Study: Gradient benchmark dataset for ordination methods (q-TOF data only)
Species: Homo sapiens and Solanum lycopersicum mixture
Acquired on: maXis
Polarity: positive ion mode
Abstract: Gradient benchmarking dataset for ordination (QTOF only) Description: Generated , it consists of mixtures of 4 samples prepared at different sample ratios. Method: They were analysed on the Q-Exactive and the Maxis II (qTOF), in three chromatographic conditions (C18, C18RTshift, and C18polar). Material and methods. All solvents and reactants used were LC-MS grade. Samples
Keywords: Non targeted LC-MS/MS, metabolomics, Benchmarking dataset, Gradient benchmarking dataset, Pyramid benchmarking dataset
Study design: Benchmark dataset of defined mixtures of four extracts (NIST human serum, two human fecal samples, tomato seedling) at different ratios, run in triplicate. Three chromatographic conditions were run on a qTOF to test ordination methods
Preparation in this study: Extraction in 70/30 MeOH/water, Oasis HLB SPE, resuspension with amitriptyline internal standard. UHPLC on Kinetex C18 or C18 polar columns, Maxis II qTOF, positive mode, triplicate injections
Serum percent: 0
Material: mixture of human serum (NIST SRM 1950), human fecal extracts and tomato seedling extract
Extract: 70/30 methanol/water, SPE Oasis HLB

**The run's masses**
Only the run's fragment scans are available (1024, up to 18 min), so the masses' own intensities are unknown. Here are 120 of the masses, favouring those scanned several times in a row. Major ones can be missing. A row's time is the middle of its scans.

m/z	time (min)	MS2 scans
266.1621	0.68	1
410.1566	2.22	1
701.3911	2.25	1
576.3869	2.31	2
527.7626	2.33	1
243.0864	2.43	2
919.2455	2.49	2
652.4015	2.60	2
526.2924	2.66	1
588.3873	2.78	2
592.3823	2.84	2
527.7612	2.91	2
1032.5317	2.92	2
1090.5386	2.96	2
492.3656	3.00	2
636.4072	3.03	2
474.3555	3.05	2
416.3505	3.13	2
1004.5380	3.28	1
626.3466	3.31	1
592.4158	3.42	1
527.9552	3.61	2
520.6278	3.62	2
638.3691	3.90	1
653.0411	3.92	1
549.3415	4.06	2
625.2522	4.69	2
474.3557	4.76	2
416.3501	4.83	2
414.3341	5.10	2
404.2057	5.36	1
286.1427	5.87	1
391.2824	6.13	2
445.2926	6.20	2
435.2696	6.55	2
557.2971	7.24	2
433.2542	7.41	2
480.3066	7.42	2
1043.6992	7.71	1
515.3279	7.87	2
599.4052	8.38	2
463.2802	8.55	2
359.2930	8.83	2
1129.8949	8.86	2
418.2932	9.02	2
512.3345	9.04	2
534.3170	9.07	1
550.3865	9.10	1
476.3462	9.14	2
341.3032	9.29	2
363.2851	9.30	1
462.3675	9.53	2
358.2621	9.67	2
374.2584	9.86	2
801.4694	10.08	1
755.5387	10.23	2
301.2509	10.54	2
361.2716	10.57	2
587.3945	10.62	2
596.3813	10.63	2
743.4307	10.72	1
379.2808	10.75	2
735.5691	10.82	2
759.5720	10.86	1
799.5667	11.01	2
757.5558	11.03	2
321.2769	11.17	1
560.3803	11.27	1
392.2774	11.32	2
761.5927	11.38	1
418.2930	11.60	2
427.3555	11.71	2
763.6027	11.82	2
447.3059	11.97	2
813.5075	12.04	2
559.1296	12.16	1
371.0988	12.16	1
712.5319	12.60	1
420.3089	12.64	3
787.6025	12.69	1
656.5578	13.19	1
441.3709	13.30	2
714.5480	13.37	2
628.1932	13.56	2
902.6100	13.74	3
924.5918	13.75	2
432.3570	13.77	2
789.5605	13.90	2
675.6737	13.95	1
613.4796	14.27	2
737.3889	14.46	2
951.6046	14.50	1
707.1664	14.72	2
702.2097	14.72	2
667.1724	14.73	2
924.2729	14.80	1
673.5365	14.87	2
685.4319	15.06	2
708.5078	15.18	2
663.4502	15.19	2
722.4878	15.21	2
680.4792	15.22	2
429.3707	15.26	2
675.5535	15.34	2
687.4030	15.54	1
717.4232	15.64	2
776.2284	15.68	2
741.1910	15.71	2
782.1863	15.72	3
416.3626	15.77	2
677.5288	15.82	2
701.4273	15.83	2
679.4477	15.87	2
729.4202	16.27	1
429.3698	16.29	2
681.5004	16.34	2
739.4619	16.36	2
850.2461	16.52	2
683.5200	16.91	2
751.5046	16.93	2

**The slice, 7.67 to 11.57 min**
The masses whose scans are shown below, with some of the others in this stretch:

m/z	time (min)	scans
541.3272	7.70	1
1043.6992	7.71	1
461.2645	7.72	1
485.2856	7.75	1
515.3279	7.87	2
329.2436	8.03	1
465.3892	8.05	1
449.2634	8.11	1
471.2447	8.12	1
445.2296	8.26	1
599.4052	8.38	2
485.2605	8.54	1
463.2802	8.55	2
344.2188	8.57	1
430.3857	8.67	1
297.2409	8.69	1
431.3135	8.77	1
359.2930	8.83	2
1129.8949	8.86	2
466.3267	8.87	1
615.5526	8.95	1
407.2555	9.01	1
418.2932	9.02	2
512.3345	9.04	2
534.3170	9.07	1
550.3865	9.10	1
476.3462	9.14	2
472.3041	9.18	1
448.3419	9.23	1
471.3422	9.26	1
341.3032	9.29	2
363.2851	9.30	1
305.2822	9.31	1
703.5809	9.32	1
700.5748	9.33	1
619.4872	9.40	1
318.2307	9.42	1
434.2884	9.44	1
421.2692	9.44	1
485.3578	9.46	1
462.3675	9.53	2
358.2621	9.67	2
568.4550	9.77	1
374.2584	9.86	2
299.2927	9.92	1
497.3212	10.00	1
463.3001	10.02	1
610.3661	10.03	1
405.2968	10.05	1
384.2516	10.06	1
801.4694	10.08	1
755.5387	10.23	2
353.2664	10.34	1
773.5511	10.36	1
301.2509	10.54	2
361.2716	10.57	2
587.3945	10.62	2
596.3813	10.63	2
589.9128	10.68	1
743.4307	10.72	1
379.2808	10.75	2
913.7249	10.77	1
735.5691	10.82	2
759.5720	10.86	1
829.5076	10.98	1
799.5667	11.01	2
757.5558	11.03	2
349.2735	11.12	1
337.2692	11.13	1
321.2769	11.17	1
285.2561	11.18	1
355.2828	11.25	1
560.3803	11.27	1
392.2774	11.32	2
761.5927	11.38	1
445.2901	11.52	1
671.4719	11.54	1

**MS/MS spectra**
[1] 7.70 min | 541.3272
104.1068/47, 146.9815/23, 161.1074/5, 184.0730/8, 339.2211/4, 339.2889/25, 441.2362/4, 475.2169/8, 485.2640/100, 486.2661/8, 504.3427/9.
Small ions: 161.1074 C10H13N2+, 104.1068 C5H14NO+.

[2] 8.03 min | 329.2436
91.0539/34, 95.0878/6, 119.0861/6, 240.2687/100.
Tentative composition C20H34NaO2+. This ion alone may not settle the call. Some main peaks are unassigned, so the spectrum may be mixed.

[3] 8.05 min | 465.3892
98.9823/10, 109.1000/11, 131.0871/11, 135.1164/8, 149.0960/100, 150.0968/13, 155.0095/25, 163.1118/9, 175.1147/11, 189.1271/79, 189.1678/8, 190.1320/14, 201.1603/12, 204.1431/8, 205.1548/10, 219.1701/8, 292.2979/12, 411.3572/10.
Tentative composition C29H53O4+. This scan alone may not settle the call.
Annotated peaks:
m/z 109.1000 C8H13+
m/z 135.1164 C10H15+
m/z 149.0960 C10H13O+
m/z 163.1118 C11H15O+
m/z 189.1271 C13H17O+

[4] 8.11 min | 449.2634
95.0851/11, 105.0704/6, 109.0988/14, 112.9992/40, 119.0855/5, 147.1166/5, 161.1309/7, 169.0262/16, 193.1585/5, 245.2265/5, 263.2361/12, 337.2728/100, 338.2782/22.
Tentatively CCCCCC=CCC=CCCCCCCCC(=O)OCC(O)COP(=O)(O)OC or a related isomer (C22H41O7P, [M+H]+).
Structure candidates for C22H41O7P [M+H]+, most likely first:
CCCCCC=CCC=CCCCCCCCC(=O)OCC(O)COP(=O)(O)OC (0.28)
CCCCCC=CCC=CCCCCCCCC(=O)OC(CO)COP(=O)(O)OC (in silico) (0.05)
not listed (0.67)
Annotated peaks:
m/z 95.0851 C7H11+
m/z 105.0704 C8H9+
m/z 112.9992 CH6O4P+
m/z 119.0855 C9H11+
m/z 147.1166 C11H15+
m/z 169.0262 C4H10O5P+
m/z 193.1585 C13H21O+
m/z 245.2265 C18H29+
m/z 263.2361 C18H31O+
m/z 337.2728 C21H37O3+

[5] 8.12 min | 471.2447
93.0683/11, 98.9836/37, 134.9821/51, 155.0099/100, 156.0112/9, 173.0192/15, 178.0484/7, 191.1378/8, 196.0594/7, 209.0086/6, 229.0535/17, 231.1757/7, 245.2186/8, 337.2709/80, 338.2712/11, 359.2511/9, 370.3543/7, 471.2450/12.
Appears at about the same time as scan 4, and the two masses fit one molecule, C22H41O7P, as [M+H]+ there and [M+Na]+ here. Tentatively CCCCCC=CCC=CCCCCCCCC(=O)OCC(O)COP(=O)(O)OC or a related isomer (C22H41O7P, [M+Na]+).
Annotated peaks:
m/z 134.9821 CH5NaO4P+
m/z 337.2709 C19H38NaO3+
m/z 471.2450 C22H41NaO7P+ precursor

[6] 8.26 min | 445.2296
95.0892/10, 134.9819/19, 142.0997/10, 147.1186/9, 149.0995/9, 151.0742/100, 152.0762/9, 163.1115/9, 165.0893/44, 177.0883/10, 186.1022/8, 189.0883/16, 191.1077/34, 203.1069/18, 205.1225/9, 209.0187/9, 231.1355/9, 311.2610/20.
Small ions: 163.1115 C11H15O+.

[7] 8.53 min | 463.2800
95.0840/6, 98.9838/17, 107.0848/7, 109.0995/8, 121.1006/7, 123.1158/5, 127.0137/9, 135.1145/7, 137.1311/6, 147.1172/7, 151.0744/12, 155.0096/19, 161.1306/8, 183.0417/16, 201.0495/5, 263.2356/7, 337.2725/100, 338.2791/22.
Tentatively CCCCCC=CCC=CCCCCCCCC(=O)OCC(O)COP(=O)(O)OCC or a related isomer (C23H43O7P, [M+H]+).
Structure candidates for C23H43O7P [M+H]+, most likely first:
CCCCCC=CCC=CCCCCCCCC(=O)OCC(O)COP(=O)(O)OCC (0.26)
CCCCCC=CCC=CCCCCCCCC(=O)OC(CO)COP(=O)(O)OCC (in silico) (0.05)
not listed (0.69)
Annotated peaks:
m/z 98.9838 H4O4P+
m/z 107.0848 C8H11+
m/z 121.1006 C9H13+
m/z 123.1158 C9H15+
m/z 147.1172 C11H15+
m/z 151.0744 C9H11O2+
m/z 155.0096 C3H8O5P+
m/z 183.0417 C5H12O5P+
m/z 263.2356 C18H31O+
m/z 337.2725 C21H37O3+

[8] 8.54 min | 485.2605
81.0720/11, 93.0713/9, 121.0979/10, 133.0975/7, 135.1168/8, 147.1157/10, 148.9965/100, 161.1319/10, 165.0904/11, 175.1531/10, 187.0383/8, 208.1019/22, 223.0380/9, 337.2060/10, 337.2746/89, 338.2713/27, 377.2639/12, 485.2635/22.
Comes out with scan 7, and the two masses fit one molecule, C23H43O7P, as [M+H]+ there and [M+Na]+ here. Tentatively CCCCCC=CCC=CCCCCCCCC(=O)OCC(O)COP(=O)(O)OCC or a related isomer (C23H43O7P, [M+Na]+).

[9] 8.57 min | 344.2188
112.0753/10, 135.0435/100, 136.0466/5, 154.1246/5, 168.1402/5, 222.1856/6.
Ranked ion formulas (unconfirmed): C21H30NO3+ 0.42. Small ions: 112.0753 C6H10NO+.

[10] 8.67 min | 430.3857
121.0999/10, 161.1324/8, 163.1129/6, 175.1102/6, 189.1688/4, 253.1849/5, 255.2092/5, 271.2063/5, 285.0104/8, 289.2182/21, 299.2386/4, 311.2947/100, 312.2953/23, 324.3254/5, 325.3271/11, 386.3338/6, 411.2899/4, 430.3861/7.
Tentative composition C25H52NO4+.
Annotated peaks:
m/z 161.1324 C12H17+
m/z 311.2947 C20H39O2+
m/z 324.3254 C21H42NO+
m/z 430.3861 C25H52NO4+ precursor

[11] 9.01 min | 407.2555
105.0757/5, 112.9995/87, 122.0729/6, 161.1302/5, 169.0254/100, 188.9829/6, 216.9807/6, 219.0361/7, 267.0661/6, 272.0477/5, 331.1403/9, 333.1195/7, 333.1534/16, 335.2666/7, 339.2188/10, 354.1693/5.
Tentative composition C20H40O6P+. This scan alone may not settle the call.
Structure candidates, most likely first:
CCCCCCCCCCCCCCCC(=O)OCC1COP(=O)(OC)O1 as [M+H]+ (in silico) (0.10)
CCCCCCCCCCCCCCCC(=O)OCC(O)COP(=O)(O)OC as [M+H-H2O]+ (0.05)
not listed (0.85)
Annotated peaks:
m/z 112.9995 CH6O4P+
m/z 169.0254 C4H10O5P+

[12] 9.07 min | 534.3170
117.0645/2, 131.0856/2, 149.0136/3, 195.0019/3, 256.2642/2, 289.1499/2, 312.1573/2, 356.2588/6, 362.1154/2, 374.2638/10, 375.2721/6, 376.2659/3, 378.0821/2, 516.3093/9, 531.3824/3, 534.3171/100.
The ion is C31H45NNaO5+. This ion alone may not settle the call.

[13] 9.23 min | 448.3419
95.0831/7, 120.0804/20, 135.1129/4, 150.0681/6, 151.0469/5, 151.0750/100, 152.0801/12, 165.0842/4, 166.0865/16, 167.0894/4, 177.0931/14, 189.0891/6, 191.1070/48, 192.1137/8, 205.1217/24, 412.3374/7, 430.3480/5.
Small ions: 166.0865 C9H12NO2+, 120.0804 C8H10N+.

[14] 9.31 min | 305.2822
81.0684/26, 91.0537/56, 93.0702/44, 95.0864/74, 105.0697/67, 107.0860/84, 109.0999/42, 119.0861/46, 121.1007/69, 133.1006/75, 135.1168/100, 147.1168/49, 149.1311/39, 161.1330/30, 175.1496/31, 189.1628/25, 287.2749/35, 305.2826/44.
Tentatively the lipid FA 21:2 (C21H38O2, [M+H-H2O]+).
Annotated peaks:
m/z 91.0537 C7H7+
m/z 93.0702 C7H9+
m/z 105.0697 C8H9+
m/z 107.0860 C8H11+
m/z 119.0861 C9H11+
m/z 121.1007 C9H13+
m/z 133.1006 C10H13+
m/z 135.1168 C10H15+
m/z 147.1168 C11H15+
m/z 161.1330 C12H17+
m/z 189.1628 C14H21+
m/z 305.2826 C21H37O+ precursor

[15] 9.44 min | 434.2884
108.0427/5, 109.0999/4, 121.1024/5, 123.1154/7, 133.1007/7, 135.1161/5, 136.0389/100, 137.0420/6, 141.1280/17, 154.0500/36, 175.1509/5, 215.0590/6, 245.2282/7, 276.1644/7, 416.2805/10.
Tentative composition C25H40NO5+. This ion alone may not settle the call.
Annotated peaks:
m/z 133.1007 C10H13+
m/z 135.1161 C10H15+
m/z 136.0389 C7H6NO2+
m/z 141.1280 C9H17O+
m/z 154.0500 C7H8NO3+
m/z 416.2805 C25H38NO4+

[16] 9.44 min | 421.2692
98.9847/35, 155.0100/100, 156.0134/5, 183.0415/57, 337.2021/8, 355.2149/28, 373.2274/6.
Tentative composition C21H42O6P+. This ion alone may not settle the call.
Annotated peaks:
m/z 98.9847 H4O4P+
m/z 155.0100 C3H8O5P+
m/z 183.0415 C5H12O5P+

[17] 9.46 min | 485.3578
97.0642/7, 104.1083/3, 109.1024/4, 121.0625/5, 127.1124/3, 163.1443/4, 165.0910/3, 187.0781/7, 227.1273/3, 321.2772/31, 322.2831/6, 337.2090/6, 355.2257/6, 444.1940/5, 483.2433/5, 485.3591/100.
Tentative composition C29H50NaO4+. This ion alone may not settle the call.
Annotated peaks:
m/z 97.0642 C6H9O+
m/z 121.0625 C6H10NaO+
m/z 127.1124 C8H15O+
m/z 165.0910 C10H13O2+
m/z 227.1273 C12H19O4+
m/z 321.2772 C21H37O2+
m/z 485.3591 C29H50NaO4+ precursor

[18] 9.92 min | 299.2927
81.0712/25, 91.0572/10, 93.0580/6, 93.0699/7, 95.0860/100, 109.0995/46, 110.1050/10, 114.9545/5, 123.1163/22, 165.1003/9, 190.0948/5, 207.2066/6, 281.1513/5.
Tentative composition C19H39O2+. This ion alone may not settle the call.
Annotated peaks:
m/z 93.0699 C7H9+
m/z 95.0860 C7H11+
m/z 123.1163 C9H15+

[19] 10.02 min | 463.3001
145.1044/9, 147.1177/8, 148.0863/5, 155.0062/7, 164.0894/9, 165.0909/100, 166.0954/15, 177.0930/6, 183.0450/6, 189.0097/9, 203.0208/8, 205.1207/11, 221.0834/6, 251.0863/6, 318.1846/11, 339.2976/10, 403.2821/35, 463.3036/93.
Precursor loses C2H4O2 to 403.2821. Small ions: 148.0863 C8H10N3+.

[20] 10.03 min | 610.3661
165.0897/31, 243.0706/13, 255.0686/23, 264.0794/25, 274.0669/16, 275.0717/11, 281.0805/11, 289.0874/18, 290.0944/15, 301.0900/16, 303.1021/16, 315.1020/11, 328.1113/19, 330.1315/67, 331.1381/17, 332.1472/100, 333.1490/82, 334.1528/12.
Ranked ion formulas (unconfirmed): C31H52N3O9+ 0.34.

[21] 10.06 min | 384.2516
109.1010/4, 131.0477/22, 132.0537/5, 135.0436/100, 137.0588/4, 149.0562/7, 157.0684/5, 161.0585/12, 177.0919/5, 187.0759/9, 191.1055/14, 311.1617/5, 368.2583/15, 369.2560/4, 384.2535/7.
The ion is C24H34NO3+. This scan alone may not settle the call.
Annotated peaks:
m/z 109.1010 C8H13+
m/z 135.0436 C8H7O2+
m/z 137.0588 C8H9O2+
m/z 161.0585 C10H9O2+
m/z 187.0759 C12H11O2+
m/z 191.1055 C12H15O2+
m/z 384.2535 C24H34NO3+ precursor

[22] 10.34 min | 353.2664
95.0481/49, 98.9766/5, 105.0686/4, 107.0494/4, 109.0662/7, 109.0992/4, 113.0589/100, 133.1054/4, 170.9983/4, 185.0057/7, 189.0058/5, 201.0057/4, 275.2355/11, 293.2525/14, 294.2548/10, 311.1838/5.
The ion is C21H37O4+. This scan alone may not settle the call.
Annotated peaks:
m/z 95.0481 C6H7O+
m/z 107.0494 C7H7O+
m/z 113.0589 C6H9O2+
m/z 275.2355 C19H31O+

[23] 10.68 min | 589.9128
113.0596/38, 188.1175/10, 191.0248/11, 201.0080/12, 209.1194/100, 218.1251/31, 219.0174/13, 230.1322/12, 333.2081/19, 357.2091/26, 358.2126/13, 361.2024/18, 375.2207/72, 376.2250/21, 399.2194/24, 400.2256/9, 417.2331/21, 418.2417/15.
Small ions: 113.0596 C6H9O2+.

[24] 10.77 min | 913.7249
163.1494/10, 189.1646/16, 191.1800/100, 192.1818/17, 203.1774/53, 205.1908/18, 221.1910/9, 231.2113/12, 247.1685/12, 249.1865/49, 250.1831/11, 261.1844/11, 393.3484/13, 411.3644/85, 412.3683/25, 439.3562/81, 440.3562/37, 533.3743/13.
Tentative composition C60H97O6+. This ion alone may not settle the call.

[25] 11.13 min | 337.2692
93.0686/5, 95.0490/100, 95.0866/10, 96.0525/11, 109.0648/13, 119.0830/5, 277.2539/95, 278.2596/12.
The ion is C19H38NaO3+. This ion alone may not settle the call.

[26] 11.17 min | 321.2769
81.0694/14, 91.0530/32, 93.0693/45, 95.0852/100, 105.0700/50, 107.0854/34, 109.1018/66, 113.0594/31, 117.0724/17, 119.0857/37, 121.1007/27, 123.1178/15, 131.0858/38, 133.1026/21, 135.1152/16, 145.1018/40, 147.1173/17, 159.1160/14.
C21H37O2+; most likely C21H36O2 as [M+H]+. No structure assigned.
Structure candidates for C21H36O2 [M+H]+, most likely first:
pregnanediol, CC(O)C1CCC2C3CCC4CC(O)CCC4(C)C3CCC12C (0.10)
bolasterone m, CC1CC2CC(O)CCC2(C)C2CCC3(C)C(CCC3(C)O)C12 (0.06)
CC12CCCC(CO)C1CCC1C2CCC2(C)C1CCC2(C)O (0.04)
not listed (0.80)
Annotated peaks:
m/z 81.0694 C6H9+
m/z 93.0693 C7H9+
m/z 95.0852 C7H11+
m/z 105.0700 C8H9+
m/z 107.0854 C8H11+
m/z 109.1018 C8H13+
m/z 113.0594 C6H9O2+
m/z 119.0857 C9H11+
m/z 121.1007 C9H13+
m/z 131.0858 C10H11+
m/z 145.1018 C11H13+
m/z 147.1173 C11H15+
m/z 159.1160 C12H15+

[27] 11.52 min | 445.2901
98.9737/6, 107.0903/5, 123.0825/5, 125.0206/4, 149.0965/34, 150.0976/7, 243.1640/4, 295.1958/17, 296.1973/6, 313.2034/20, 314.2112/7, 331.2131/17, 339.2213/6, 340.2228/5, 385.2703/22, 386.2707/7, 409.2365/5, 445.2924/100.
Precursor loses C2H4O2 to 385.2703. Small ions: 149.0965 C10H13O+.

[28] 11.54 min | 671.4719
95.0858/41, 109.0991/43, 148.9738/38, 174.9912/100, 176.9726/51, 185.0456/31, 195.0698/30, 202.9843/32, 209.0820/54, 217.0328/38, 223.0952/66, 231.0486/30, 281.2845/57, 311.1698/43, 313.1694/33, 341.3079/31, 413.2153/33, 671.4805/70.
Small ions: 95.0858 C7H11+.

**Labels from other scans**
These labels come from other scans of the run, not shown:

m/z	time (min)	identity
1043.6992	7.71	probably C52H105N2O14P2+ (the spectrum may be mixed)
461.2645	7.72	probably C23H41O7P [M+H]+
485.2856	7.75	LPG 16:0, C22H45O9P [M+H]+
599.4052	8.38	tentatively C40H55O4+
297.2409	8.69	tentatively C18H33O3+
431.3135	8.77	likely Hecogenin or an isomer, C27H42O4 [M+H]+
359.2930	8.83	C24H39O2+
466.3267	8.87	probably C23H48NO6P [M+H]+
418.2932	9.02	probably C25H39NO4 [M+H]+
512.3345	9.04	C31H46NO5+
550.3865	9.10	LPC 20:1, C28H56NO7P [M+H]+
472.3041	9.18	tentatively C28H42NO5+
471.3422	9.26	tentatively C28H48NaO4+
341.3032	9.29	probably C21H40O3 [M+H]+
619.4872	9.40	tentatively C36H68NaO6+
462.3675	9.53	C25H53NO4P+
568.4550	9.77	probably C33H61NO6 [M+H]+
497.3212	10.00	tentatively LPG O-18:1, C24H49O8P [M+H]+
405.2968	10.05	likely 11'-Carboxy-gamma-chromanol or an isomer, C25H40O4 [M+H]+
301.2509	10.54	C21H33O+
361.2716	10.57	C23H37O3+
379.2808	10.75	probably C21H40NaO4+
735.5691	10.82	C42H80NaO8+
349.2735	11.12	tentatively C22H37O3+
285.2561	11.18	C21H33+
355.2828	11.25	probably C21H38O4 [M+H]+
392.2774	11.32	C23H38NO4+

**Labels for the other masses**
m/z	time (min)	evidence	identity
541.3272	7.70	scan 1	unknown
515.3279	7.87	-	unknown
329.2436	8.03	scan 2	tentatively C20H34NaO2+ (the spectrum may be mixed)
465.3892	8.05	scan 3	tentatively C29H53O4+
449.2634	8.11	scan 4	tentatively CCCCCC=CCC=CCCCCCCCC(=O)OCC(O)COP(=O)(O)OC or an isomer, C22H41O7P [M+H]+
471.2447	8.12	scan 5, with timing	probably [M+Na]+ of the molecule that gives 449.2634 (tentatively CCCCCC=CCC=CCCCCCCCC(=O)OCC(O)COP(=O)(O)OC or an isomer)
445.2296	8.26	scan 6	unknown
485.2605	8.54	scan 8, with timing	probably [M+Na]+ of the molecule that gives 463.2802 (tentatively CCCCCC=CCC=CCCCCCCCC(=O)OCC(O)COP(=O)(O)OCC or an isomer)
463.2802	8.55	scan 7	tentatively CCCCCC=CCC=CCCCCCCCC(=O)OCC(O)COP(=O)(O)OCC or an isomer, C23H43O7P [M+H]+
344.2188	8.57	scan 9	unknown
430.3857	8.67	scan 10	tentatively C25H52NO4+
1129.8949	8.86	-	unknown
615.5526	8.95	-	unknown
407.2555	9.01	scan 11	tentatively C20H40O6P+
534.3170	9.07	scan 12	probably C31H45NNaO5+
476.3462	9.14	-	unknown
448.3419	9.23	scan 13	unknown
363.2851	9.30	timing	probably [M+Na]+ of the molecule that gives 341.3032 (C21H40O3)
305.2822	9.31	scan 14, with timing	tentatively FA 21:2, C21H38O2 [M+H-H2O]+, though it may just be [M+H-2H2O]+ of the molecule that gives 341.3032 (C21H40O3)
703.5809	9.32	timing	probably [2M+Na]+ of the molecule that gives 341.3032 (C21H40O3)
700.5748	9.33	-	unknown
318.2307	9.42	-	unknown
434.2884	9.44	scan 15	tentatively C25H40NO5+
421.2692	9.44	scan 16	tentatively C21H42O6P+
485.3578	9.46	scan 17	tentatively C29H50NaO4+
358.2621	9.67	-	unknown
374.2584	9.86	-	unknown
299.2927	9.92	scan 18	tentatively C19H39O2+
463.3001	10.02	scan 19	unknown
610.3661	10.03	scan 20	unknown
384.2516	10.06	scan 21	probably C24H34NO3+
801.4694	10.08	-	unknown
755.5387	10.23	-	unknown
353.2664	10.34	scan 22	probably C21H37O4+
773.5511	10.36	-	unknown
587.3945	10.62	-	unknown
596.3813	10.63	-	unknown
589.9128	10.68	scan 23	unknown
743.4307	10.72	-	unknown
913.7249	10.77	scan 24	tentatively C60H97O6+
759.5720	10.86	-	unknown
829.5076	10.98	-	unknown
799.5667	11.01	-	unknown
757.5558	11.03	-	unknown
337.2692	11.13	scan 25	probably C19H38NaO3+
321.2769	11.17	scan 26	probably C21H36O2 [M+H]+
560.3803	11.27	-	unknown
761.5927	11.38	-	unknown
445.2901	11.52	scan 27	unknown
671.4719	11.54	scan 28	unknown

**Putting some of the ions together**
- At 8.11 min, 2 masses probably come from one molecule, tentatively CCCCCC=CCC=CCCCCCCCC(=O)OCC(O)COP(=O)(O)OC or an isomer (C22H41O7P): 449.2634 [M+H]+ and 471.2447 [M+Na]+.
- At 8.55 min, 2 masses probably come from one molecule, tentatively CCCCCC=CCC=CCCCCCCCC(=O)OCC(O)COP(=O)(O)OCC or an isomer (C23H43O7P): 463.2802 [M+H]+ and 485.2605 [M+Na]+.
- At 9.29 min, 3 masses probably come from one molecule, C21H40O3: 341.3032 [M+H]+, 363.2851 [M+Na]+ and 703.5809 [2M+Na]+.